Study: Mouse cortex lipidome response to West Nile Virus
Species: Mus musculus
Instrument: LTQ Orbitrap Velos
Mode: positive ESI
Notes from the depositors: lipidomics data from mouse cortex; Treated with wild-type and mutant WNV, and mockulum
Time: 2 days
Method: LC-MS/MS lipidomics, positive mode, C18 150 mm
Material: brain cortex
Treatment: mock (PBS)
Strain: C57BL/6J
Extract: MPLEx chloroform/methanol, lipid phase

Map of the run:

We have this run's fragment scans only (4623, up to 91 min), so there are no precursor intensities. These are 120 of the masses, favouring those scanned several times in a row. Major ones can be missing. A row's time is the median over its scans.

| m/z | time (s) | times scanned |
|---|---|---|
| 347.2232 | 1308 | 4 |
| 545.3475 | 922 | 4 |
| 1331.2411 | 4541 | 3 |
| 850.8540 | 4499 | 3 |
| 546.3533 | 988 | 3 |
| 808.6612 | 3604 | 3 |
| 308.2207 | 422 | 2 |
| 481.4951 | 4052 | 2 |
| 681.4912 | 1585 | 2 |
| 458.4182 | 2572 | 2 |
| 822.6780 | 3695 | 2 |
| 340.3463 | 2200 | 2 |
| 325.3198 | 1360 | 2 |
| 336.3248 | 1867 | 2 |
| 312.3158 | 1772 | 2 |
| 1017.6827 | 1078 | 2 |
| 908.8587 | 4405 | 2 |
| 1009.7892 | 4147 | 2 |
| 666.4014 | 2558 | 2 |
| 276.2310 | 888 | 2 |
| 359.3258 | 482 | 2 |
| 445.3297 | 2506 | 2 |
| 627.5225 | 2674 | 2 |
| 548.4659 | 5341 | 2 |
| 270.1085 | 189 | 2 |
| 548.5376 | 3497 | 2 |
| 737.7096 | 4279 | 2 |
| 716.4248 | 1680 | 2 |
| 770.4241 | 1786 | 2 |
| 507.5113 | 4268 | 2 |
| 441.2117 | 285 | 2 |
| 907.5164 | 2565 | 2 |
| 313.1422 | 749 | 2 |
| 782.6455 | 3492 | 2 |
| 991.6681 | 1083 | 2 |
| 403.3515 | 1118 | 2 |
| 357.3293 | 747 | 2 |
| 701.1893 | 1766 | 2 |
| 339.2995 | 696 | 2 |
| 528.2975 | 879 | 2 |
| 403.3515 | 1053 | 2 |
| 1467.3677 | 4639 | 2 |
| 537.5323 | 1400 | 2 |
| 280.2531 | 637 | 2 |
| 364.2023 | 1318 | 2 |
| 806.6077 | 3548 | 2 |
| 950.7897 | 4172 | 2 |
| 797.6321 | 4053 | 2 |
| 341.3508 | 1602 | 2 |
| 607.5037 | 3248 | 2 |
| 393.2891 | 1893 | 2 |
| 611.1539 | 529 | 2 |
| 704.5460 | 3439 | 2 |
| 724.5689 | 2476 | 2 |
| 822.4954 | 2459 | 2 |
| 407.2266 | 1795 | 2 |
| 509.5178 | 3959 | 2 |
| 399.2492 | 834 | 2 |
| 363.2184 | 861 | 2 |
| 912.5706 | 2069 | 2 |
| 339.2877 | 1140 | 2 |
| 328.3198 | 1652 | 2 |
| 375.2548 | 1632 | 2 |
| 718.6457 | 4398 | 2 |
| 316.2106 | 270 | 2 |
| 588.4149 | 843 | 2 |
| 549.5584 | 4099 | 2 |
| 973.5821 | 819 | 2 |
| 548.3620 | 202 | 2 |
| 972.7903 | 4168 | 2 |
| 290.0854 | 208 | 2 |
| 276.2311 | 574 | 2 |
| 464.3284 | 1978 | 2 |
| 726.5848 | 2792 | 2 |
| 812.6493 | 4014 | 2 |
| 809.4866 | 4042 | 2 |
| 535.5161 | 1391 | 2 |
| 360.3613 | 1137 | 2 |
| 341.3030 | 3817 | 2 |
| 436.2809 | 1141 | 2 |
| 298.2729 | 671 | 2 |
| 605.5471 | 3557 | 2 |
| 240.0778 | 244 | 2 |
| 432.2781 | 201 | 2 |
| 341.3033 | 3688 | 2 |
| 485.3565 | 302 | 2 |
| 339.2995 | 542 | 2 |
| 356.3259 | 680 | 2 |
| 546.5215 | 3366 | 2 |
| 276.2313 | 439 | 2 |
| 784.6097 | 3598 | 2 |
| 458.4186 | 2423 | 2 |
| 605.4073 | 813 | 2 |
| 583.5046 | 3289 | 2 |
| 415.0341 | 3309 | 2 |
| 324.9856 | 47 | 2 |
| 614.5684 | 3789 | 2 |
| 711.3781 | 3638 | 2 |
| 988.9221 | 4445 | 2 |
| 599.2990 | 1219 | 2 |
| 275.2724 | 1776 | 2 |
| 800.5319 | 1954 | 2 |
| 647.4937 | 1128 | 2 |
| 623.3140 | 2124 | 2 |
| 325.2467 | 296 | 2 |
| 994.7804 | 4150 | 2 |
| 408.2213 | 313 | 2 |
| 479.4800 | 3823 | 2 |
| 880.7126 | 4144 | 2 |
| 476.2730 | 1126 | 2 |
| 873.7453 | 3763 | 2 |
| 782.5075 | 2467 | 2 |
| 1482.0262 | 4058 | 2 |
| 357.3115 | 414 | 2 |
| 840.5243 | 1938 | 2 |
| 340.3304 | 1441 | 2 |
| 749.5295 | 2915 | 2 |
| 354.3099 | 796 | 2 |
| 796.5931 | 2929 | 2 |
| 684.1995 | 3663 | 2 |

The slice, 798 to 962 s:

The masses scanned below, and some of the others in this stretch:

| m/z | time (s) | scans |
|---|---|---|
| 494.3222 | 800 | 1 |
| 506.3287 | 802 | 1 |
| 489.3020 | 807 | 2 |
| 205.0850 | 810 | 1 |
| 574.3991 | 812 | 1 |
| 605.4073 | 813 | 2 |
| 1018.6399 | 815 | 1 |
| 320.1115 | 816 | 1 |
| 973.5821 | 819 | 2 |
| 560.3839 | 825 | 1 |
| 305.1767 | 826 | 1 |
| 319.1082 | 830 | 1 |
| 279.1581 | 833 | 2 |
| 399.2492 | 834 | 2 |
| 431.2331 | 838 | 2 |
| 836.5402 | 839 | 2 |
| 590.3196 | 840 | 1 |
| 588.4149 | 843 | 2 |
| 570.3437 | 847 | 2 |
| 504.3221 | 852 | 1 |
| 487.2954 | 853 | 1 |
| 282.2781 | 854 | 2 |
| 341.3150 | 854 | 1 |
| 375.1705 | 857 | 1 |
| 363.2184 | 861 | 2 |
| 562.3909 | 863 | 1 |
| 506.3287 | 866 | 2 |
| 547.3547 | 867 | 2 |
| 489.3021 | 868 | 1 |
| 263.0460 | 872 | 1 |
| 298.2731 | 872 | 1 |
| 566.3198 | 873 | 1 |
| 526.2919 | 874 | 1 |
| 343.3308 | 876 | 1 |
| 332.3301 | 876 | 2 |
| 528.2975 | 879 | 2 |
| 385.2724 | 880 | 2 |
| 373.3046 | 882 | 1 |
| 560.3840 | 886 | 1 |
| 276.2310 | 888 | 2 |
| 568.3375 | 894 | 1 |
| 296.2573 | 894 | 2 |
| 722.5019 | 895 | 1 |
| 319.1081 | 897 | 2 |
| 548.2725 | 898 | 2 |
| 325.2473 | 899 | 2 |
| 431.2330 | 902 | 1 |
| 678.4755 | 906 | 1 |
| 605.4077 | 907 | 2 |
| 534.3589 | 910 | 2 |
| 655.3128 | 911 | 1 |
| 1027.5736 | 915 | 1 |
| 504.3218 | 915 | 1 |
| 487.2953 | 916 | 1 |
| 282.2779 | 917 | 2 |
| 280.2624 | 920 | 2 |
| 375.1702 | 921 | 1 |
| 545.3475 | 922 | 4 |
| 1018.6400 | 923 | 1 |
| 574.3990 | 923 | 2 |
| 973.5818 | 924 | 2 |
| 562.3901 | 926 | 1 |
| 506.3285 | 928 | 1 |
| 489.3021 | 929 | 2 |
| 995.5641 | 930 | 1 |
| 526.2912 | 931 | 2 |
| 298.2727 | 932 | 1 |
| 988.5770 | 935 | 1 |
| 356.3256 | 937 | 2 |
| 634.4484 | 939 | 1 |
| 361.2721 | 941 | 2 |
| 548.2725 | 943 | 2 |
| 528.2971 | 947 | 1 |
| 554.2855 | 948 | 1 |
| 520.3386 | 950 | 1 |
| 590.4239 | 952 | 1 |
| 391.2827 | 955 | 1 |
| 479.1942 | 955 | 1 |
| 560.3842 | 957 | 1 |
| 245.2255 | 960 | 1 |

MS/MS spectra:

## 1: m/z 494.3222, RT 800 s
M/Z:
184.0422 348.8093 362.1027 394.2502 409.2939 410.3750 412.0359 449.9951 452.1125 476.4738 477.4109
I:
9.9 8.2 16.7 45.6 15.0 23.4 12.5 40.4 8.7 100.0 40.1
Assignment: Ion formula probably C24H49NO7P+. A better scan would help confirm this. Much of the strong signal is not assigned to this ion.

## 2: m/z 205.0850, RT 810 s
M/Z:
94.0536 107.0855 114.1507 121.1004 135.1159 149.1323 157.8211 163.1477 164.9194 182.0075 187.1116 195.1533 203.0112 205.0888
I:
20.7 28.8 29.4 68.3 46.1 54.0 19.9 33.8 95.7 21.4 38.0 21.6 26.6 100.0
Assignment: Ion formula C12H13O3+; adduct and structure open. A better scan would help confirm this.

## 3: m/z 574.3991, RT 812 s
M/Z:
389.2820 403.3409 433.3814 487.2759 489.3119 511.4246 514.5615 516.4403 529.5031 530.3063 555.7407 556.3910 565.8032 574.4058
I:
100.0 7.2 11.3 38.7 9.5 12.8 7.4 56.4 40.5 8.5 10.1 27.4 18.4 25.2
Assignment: Neutral losses: H2O to 556.3910, C2H8NO4P to 433.3814.

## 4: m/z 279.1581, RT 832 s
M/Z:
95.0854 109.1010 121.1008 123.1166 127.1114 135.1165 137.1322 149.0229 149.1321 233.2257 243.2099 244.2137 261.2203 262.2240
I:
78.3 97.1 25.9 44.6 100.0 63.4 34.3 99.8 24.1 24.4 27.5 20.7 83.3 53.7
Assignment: Ion C16H23O4+, likely [M+H]+ of C16H22O4; structure open. (p = 0.96).
Peaks: 95.0854: C7H11+ loss of C9H12O4 | 109.1010: C8H13+ loss of C8H10O4 | 121.1008: C9H13+ loss of C7H10O4 | 123.1166: C9H15+ loss of C7H8O4 | 127.1114: C8H15O+ loss of C8H8O3 | 135.1165: C10H15+ loss of C6H8O4 | 137.1322: C10H17+ loss of C6H6O4 | 149.0229: C8H5O3+ loss of C8H18O | 149.1321: C11H17+ loss of C5H6O4

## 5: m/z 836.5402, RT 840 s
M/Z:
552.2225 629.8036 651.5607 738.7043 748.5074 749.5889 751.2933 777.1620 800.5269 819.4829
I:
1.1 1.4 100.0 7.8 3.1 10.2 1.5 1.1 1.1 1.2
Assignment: Ion formula C46H79NO10P+; adduct and structure open. (p = 0.98) Class: Glycerophospholipids. A better scan would help confirm this.

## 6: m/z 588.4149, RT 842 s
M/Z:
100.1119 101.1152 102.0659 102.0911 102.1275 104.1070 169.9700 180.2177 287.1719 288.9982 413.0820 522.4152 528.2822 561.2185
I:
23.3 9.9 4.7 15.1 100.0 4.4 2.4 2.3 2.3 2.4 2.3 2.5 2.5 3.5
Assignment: By mass alone: 102.1275 C6H16N+, 102.0911 C5H12NO+, 100.1119 C6H14N+.

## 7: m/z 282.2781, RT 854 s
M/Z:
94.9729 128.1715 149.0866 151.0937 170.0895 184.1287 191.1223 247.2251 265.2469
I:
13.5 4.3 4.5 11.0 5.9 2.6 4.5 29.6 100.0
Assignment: Ion formula probably C18H36NO+. Much of the strong signal is not assigned to this ion.

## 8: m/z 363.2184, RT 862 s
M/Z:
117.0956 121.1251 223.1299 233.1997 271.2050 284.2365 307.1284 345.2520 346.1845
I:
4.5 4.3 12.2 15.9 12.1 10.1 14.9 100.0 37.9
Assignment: Ion formula probably C21H32ClN2O+. A better scan would help confirm this. Much of the strong signal is not assigned to this ion.

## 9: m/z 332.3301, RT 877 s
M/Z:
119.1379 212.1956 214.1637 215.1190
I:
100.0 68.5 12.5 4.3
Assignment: Ion formula probably C23H42N+.

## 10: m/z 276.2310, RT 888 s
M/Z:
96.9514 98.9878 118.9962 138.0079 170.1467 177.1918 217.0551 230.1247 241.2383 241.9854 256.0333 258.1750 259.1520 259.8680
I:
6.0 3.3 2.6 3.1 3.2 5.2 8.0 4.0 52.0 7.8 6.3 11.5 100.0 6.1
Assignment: Ion formula C18H30NO+; adduct and structure open. A better scan would help confirm this. Much of the strong signal is not assigned to this ion.

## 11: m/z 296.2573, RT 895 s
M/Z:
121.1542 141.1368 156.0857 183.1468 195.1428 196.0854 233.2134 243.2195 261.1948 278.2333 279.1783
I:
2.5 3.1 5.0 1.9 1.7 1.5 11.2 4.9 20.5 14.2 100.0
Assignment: Ion formula probably C18H34NO2+. A better scan would help confirm this. Much of the strong signal is not assigned to this ion.

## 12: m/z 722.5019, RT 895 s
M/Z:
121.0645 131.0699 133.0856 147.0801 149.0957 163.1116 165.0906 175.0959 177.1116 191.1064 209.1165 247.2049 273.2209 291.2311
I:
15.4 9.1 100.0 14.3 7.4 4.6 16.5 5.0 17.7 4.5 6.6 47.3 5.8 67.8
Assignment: [M+NH4]+ of C37H68O12; a weak lead is CCCCCCCCCc1ccc(OCCOCCOCCOCCOCCOCCOCCOCCOCCOCCOCCO)cc1 or something close to it. (p = 0.53). Class: Phenol ethers.
Peaks: 121.0645: C8H9O+ | 131.0699: C6H11O3+ | 133.0856: C6H13O3+ | 147.0801: C10H11O+ | 149.0957: C10H13O+ | 163.1116: C11H15O+ | 165.0906: C10H13O2+ | 175.0959: C8H15O4+ | 177.1116: C8H17O4+ | 191.1064: C12H15O2+ | 209.1165: C12H17O3+ | 247.2049: C17H27O+ | 273.2209: C19H29O+ | 291.2311: C19H31O2+
Candidates for C37H68O12 [M+NH4]+, with the chance of each: CCCCCCCCCc1ccc(OCCOCCOCCOCCOCCOCCOCCOCCOCCOCCOCCO)cc1, p=0.39 | CCCCCCC(C)(C)c1ccc(OCCOCCOCCOCCOCCOCCOCCOCCOCCOCCOCCO)cc1, p=0.05 | CCC(C)CCC(CC)c1ccc(OCCOCCOCCOCCOCCOCCOCCOCCOCCOCCOCCO)cc1, p=0.05 | CCCCCC(C)(CC)c1ccc(OCCOCCOCCOCCOCCOCCOCCOCCOCCOCCOCCO)cc1, p=0.04 | something else, p=0.47

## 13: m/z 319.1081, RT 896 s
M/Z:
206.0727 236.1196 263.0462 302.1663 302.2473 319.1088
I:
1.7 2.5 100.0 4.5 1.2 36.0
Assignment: Candidate ion formulas, none certain: C17H20O4P+ 0.53; C18H20ClO3+ 0.20. Top candidate: [M+H]+ of C17H19O4P. Neutral losses: C4H8 to 263.0462.

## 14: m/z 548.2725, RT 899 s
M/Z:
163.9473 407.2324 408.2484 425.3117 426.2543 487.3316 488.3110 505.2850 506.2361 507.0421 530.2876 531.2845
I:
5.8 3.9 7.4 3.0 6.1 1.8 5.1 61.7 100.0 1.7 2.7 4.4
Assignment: Ion formula C27H44NNaO7P+; adduct and structure open. A better scan would help confirm this.

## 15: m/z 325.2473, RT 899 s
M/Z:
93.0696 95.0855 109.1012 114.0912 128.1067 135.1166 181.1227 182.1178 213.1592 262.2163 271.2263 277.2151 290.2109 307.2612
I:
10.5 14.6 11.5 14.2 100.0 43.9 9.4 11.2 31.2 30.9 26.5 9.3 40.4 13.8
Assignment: Ion formula C18H33N2O3+; adduct and structure open. A better scan would help confirm this. (p = 0.90).
Peaks: 93.0696: C7H9+ | 95.0855: C7H11+ | 109.1012: C8H13+ | 114.0912: C6H12NO+ | 128.1067: C7H14NO+ loss of C11H19NO2 | 135.1166: C10H15+ loss of C8H18N2O3 | 181.1227: C11H17O2+ loss of C7H16N2O | 182.1178: C10H16NO2+ loss of C8H17NO | 213.1592: C11H21N2O2+ loss of C7H12O | 262.2163: C17H28NO+ loss of CH5NO2 | 271.2263: C16H31O3+ loss of C2H2N2 | 290.2109: C18H28NO2+ loss of H2O + NH3

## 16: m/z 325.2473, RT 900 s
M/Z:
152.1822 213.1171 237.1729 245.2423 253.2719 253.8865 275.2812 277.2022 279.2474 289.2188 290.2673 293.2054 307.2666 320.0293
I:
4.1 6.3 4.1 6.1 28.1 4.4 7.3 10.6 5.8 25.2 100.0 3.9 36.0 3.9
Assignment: Ion formula C18H33N2O3+; adduct and structure open. A better scan would help confirm this. Much of the strong signal is not assigned to this ion.

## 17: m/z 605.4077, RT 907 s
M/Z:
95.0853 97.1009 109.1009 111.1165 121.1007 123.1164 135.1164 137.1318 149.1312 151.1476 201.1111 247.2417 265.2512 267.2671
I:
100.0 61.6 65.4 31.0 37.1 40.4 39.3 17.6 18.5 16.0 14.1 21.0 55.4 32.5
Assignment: Candidate ion formulas, none certain: C32H61O8S+ 0.12. By mass alone: 151.1476 C11H19+, 137.1318 C10H17+, 135.1164 C10H15+, 123.1164 C9H15+, 121.1007 C9H13+, 111.1165 C8H15+, 109.1009 C8H13+, 97.1009 C7H13+, 95.0853 C7H11+.

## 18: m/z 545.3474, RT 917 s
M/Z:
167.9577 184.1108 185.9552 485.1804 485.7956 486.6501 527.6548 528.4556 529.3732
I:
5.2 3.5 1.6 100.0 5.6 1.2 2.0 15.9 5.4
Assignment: Ion formula probably C31H50N2O4P+. Another ion of the same compound would help confirm this. Much of the strong signal is not assigned to this ion.

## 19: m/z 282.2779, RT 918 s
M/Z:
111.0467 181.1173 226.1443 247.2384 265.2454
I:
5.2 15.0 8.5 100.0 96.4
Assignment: Ion formula C18H36NO+; adduct and structure open.

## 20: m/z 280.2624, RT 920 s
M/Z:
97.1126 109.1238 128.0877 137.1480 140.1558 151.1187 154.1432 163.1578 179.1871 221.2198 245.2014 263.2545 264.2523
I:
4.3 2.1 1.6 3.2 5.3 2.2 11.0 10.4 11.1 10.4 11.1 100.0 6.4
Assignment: Ion formula C18H34NO+; adduct and structure open. A better scan would help confirm this. Much of the strong signal is not assigned to this ion.

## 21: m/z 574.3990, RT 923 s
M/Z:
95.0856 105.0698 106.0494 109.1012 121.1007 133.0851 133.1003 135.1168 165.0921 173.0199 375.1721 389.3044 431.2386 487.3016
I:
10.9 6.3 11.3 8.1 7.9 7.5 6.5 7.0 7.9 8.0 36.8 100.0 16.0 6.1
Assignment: By mass alone: 135.1168 C10H15+, 133.1003 C10H13+, 121.1007 C9H13+, 109.1012 C8H13+, 106.0494 C3H8NO3+, 105.0698 C8H9+, 95.0856 C7H11+.

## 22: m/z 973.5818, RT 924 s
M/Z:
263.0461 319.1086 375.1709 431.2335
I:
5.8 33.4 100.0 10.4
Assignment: Ion formula probably C58H87O8P2+. (p = 0.83).
Peaks: 263.0461: C13H12O4P+ | 319.1086: C17H20O4P+ | 375.1709: C21H28O4P+ | 431.2335: C25H36O4P+

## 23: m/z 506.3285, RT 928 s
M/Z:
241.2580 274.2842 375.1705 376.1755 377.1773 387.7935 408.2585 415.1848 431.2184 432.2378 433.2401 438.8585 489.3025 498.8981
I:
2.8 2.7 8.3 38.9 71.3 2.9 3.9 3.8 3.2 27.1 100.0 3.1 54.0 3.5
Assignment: Neutral losses: NH3 to 489.3025.

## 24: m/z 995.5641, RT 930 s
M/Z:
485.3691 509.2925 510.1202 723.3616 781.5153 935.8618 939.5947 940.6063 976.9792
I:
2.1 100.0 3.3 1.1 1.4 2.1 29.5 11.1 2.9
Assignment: Ion formula probably C58H86NaO8P2+. Another ion of the same compound would help confirm this. (p = 0.82)

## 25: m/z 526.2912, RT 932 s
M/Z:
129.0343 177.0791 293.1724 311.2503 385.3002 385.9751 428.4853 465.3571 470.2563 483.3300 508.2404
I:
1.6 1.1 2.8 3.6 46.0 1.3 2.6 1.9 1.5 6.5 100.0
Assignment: Ion formula C27H45NO7P+; adduct and structure open. A better scan would help confirm this. Much of the strong signal is not assigned to this ion.

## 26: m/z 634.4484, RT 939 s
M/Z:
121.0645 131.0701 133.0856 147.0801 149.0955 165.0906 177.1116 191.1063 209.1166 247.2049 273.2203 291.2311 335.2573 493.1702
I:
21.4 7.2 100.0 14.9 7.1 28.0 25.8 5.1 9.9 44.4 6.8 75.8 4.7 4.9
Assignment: [M+NH4]+ of C33H60O10; best candidate, uncertain: Nonoxynol-9, CCCCCCCCCc1ccc(OCCOCCOCCOCCOCCOCCOCCOCCOCCO)cc1. (p = 0.66). Class: Phenol ethers.
Peaks: 121.0645: C8H9O+ | 131.0701: C6H11O3+ | 133.0856: C6H13O3+ | 147.0801: C10H11O+ | 149.0955: C10H13O+ | 165.0906: C10H13O2+ | 177.1116: C8H17O4+ | 191.1063: C12H15O2+ | 209.1166: C12H17O3+ | 247.2049: C17H27O+ | 273.2203: C19H29O+ | 291.2311: C19H31O2+ | 335.2573: C21H35O3+
Candidates for C33H60O10 [M+NH4]+, with the chance of each: Nonoxynol-9, CCCCCCCCCc1ccc(OCCOCCOCCOCCOCCOCCOCCOCCOCCO)cc1, p=0.66 | CCC(C)CC(C)(CC)c1ccc(OCCOCCOCCOCCOCCOCCOCCOCCOCCO)cc1, p=0.06 | CCC(C)CCC(CC)c1ccc(OCCOCCOCCOCCOCCOCCOCCOCCOCCO)cc1, p=0.05 | CCCCCCC(C)(C)c1ccc(OCCOCCOCCOCCOCCOCCOCCOCCOCCO)cc1, p=0.04 | something else, p=0.19

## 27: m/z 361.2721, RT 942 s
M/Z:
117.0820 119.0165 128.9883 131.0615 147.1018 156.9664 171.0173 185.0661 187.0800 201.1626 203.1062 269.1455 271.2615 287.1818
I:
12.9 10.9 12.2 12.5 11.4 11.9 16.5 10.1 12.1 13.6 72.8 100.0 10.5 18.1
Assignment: Ion formula probably C23H37O3+. Much of the strong signal is not assigned to this ion.

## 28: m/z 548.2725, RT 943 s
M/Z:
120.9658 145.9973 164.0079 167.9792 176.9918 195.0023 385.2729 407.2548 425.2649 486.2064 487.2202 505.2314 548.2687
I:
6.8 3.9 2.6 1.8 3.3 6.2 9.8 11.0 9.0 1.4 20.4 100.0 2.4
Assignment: Probably LPE 22:6, C27H44NO7P, as [M+Na]+. (p = 0.77).
Peaks: 195.0023: C3H9NaO6P+ | 385.2729: C25H37O3+ loss of C2H7NNaO4P | 407.2548: C25H36NaO3+ loss of C2H8NO4P | 487.2202: C25H37NaO6P+ loss of C2H7NO | 505.2314: C25H39NaO7P+ loss of C2H5N | 548.2687: precursor

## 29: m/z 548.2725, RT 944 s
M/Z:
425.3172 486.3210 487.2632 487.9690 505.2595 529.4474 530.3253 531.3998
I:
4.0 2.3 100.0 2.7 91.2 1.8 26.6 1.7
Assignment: Ion formula C27H44NNaO7P+; adduct and structure open. A better scan would help confirm this.

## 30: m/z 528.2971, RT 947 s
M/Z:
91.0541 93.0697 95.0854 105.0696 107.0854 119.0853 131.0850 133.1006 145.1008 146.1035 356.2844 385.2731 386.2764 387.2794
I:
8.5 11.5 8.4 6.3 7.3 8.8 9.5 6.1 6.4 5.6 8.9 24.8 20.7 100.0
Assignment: Ion formula probably C27H45NO7P+. The selected precursor is its M+2 isotope peak. (p = 0.81)

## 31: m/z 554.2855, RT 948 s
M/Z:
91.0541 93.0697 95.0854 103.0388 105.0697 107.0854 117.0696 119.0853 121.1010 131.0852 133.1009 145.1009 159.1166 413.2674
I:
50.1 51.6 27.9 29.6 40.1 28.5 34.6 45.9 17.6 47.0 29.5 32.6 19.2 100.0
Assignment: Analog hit: LPE 22:6 | [M+H]+ | delta +27.9949 | +CO. Likely C28H44NO8P, observed as [M+H]+. Treat the relationship as a lead only.
Peaks: 91.0541: C7H7+ | 93.0697: C7H9+ | 95.0854: C7H11+ | 105.0697: C8H9+ | 107.0854: C8H11+ | 117.0696: C9H9+ | 119.0853: C9H11+ | 121.1010: C9H13+ | 131.0852: C10H11+ | 133.1009: C10H13+ | 145.1009: C11H13+ | 159.1166: C12H15+ | 413.2674: C26H37O4+ loss of C2H8NO4P

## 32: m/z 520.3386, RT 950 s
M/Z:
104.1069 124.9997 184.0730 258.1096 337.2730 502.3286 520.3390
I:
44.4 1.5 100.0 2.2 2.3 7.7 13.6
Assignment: [M+H]+ of LPC 18:2, C26H50NO7P (rule-based lipid annotation).
Peaks: 104.1069: C5H14NO+ | 184.0730: C5H15NO4P+ | 502.3286: C26H49NO6P+ loss of H2O | 520.3390: precursor

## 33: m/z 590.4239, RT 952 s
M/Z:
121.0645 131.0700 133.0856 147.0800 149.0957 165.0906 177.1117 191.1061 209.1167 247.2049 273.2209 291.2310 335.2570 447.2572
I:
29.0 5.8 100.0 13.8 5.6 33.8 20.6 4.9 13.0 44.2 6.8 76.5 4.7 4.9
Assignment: [M+NH4]+ of C31H56O9; a weak lead is CCCCCCCCCc1ccc(OCCOCCOCCOCCOCCOCCOCCOCCO)cc1 or something close to it. (p = 0.52).
Peaks: 121.0645: C8H9O+ | 131.0700: C6H11O3+ | 147.0800: C10H11O+ | 149.0957: C10H13O+ | 165.0906: C10H13O2+ | 191.1061: C12H15O2+ | 209.1167: C12H17O3+ | 247.2049: C17H27O+ | 273.2209: C19H29O+ | 291.2310: C19H31O2+ | 447.2572: C22H39O9+ loss of C9H21N
Candidates for C31H56O9 [M+NH4]+, with the chance of each: CCCCCCCCCc1ccc(OCCOCCOCCOCCOCCOCCOCCOCCO)cc1, p=0.32 | CCCCCCC(C)(C)c1ccc(OCCOCCOCCOCCOCCOCCOCCOCCO)cc1, p=0.06 | CCC(C)CCC(CC)c1ccc(OCCOCCOCCOCCOCCOCCOCCOCCO)cc1, p=0.04 | CCCCC(CCCC)c1ccc(OCCOCCOCCOCCOCCOCCOCCOCCO)cc1, p=0.04 | CCCCCC(C)(CC)c1ccc(OCCOCCOCCOCCOCCOCCOCCOCCO)cc1, p=0.03 | something else, p=0.51

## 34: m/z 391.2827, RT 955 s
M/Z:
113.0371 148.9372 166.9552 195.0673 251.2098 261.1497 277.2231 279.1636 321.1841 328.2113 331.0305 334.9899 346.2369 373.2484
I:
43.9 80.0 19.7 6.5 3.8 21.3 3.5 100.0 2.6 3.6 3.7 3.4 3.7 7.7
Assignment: Ion formula probably C24H39O4+. Much of the strong signal is not assigned to this ion.

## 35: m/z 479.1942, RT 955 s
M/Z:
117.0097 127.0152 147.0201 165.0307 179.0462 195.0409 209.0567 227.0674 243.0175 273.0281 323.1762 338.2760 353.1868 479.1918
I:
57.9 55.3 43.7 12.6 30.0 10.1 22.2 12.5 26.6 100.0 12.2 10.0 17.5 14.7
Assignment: Ion C21H37O8P2+, likely [M+H]+ of C21H36O8P2; structure open. (p = 0.81).
Peaks: 127.0152: C2H8O4P+ | 147.0201: C5H8O3P+ | 165.0307: C5H10O4P+ | 179.0462: C6H12O4P+ | 195.0409: C6H12O5P+ | 209.0567: C7H14O5P+ | 243.0175: C6H13O6P2+ | 273.0281: C7H15O7P2+ | 323.1762: C18H28O3P+ loss of C3H9O5P | 353.1868: C19H30O4P+ loss of C2H7O4P | 479.1918: precursor
Candidates for C21H36O8P2 [M+H]+, with the chance of each: COP(=O)(OC)OCC1(CO)COP(Oc2ccc(C(C)(C)C)cc2C(C)(C)C)OC1 (in silico), p=0.13 | something else, p=0.87

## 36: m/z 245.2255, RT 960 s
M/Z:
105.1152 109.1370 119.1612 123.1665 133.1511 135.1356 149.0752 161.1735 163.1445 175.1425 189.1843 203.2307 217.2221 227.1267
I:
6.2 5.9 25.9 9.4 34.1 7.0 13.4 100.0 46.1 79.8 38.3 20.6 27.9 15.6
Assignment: Ion formula C18H29+; adduct and structure open. A better scan would help confirm this. Much of the strong signal is not assigned to this ion.

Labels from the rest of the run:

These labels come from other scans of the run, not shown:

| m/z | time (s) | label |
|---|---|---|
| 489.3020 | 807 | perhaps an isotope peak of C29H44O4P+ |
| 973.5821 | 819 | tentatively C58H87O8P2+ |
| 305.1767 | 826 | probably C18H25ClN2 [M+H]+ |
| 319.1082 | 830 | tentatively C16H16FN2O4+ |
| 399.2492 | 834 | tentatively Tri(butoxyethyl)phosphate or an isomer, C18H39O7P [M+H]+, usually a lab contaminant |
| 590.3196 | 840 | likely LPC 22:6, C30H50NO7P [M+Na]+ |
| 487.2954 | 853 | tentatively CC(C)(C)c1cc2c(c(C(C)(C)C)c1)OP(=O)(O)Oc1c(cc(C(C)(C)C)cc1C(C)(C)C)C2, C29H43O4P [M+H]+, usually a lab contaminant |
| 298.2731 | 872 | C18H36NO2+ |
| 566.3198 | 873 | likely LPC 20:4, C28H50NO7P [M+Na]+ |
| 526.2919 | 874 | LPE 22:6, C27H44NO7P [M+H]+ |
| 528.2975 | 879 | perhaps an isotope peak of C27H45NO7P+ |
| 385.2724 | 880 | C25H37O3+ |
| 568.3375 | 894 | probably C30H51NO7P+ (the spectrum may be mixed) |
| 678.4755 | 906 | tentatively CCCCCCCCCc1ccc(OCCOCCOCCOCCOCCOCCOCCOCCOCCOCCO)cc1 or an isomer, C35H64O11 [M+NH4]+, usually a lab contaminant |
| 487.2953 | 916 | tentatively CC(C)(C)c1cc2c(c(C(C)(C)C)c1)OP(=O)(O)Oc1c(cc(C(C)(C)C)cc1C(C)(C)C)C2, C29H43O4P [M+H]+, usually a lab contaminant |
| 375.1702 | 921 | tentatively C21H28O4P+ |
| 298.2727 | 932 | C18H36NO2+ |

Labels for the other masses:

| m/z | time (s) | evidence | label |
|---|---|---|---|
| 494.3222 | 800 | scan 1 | tentatively C24H49NO7P+ (the spectrum may be mixed) |
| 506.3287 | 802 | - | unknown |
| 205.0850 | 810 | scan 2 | probably C12H13O3+ |
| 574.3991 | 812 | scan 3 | unknown |
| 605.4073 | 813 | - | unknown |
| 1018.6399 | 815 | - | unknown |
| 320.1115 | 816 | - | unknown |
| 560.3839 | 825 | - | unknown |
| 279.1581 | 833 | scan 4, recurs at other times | probably C16H22O4 [M+H]+ (perhaps background, or a peak's tail) |
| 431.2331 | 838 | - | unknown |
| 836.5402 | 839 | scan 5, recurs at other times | probably C46H79NO10P+ (perhaps background, or a peak's tail) |
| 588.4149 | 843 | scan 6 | unknown |
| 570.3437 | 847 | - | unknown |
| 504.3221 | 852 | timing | probably [M+NH4]+ of the molecule that gives 487.2954 (C29H43O4P), usually a lab contaminant |
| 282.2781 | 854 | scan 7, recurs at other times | tentatively C18H36NO+ (the spectrum may be mixed) (perhaps background, or a peak's tail) |
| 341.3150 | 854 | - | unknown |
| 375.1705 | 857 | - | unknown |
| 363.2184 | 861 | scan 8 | tentatively C21H32ClN2O+ (the spectrum may be mixed) |
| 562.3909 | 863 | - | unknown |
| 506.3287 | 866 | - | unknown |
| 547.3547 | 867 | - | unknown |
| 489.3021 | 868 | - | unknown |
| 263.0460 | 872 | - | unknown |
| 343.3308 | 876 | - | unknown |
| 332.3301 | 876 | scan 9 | tentatively C23H42N+ |
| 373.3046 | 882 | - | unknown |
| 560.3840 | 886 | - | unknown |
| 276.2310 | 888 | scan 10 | probably C18H30NO+ (the spectrum may be mixed) |
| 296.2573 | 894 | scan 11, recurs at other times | tentatively C18H34NO2+ (the spectrum may be mixed) (perhaps background, or a peak's tail) |
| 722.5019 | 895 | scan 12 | tentatively CCCCCCCCCc1ccc(OCCOCCOCCOCCOCCOCCOCCOCCOCCOCCOCCO)cc1 or an isomer, C37H68O12 [M+NH4]+, usually a lab contaminant |
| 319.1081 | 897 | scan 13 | unknown |
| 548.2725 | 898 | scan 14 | probably C27H44NNaO7P+ |
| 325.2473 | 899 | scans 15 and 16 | probably C18H33N2O3+ |
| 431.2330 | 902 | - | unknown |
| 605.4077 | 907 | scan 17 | unknown |
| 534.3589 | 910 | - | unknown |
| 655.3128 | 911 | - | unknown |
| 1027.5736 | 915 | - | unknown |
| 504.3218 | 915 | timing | probably [M+NH4]+ of the molecule that gives 487.2953 (C29H43O4P), usually a lab contaminant |
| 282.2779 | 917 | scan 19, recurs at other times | probably C18H36NO+ (perhaps background, or a peak's tail) |
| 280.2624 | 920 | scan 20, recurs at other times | probably C18H34NO+ (the spectrum may be mixed) (perhaps background, or a peak's tail) |
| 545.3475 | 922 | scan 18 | tentatively C31H50N2O4P+ (the spectrum may be mixed) |
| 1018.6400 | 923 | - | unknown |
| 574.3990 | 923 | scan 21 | unknown |
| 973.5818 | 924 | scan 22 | tentatively C58H87O8P2+ |
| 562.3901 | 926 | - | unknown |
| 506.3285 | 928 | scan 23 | unknown |
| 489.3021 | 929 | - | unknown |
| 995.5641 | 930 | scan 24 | tentatively C58H86NaO8P2+ |
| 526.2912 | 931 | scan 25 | probably C27H45NO7P+ (the spectrum may be mixed) |
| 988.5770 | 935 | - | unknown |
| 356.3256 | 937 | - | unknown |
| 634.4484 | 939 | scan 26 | tentatively Nonoxynol-9, C33H60O10 [M+NH4]+, usually a lab contaminant |
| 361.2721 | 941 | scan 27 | tentatively C23H37O3+ (the spectrum may be mixed) |
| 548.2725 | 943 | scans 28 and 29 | likely LPE 22:6, C27H44NO7P [M+Na]+ |
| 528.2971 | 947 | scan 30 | perhaps an isotope peak of C27H45NO7P+ |
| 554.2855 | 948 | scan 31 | probably C28H44NO8P [M+H]+ |
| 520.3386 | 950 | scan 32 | LPC 18:2, C26H50NO7P [M+H]+ |
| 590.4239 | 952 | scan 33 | tentatively CCCCCCCCCc1ccc(OCCOCCOCCOCCOCCOCCOCCOCCO)cc1 or an isomer, C31H56O9 [M+NH4]+, usually a lab contaminant |
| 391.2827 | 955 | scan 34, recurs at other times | tentatively C24H39O4+ (the spectrum may be mixed) (perhaps background, or a peak's tail) |
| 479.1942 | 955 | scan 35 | probably C21H36O8P2 [M+H]+ |
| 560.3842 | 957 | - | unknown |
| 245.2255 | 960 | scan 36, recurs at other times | probably C18H29+ (the spectrum may be mixed) (perhaps background, or a peak's tail) |

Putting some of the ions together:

- At 853 s, 2 masses probably come from one molecule, tentatively CC(C)(C)c1cc2c(c(C(C)(C)C)c1)OP(=O)(O)Oc1c(cc(C(C)(C)C)cc1C(C)(C)C)C2 (C29H43O4P), usually a lab contaminant: 487.2954 [M+H]+ and 504.3221 [M+NH4]+.
- At 916 s, 2 masses probably come from one molecule, tentatively CC(C)(C)c1cc2c(c(C(C)(C)C)c1)OP(=O)(O)Oc1c(cc(C(C)(C)C)cc1C(C)(C)C)C2 (C29H43O4P), usually a lab contaminant: 487.2953 [M+H]+ and 504.3218 [M+NH4]+.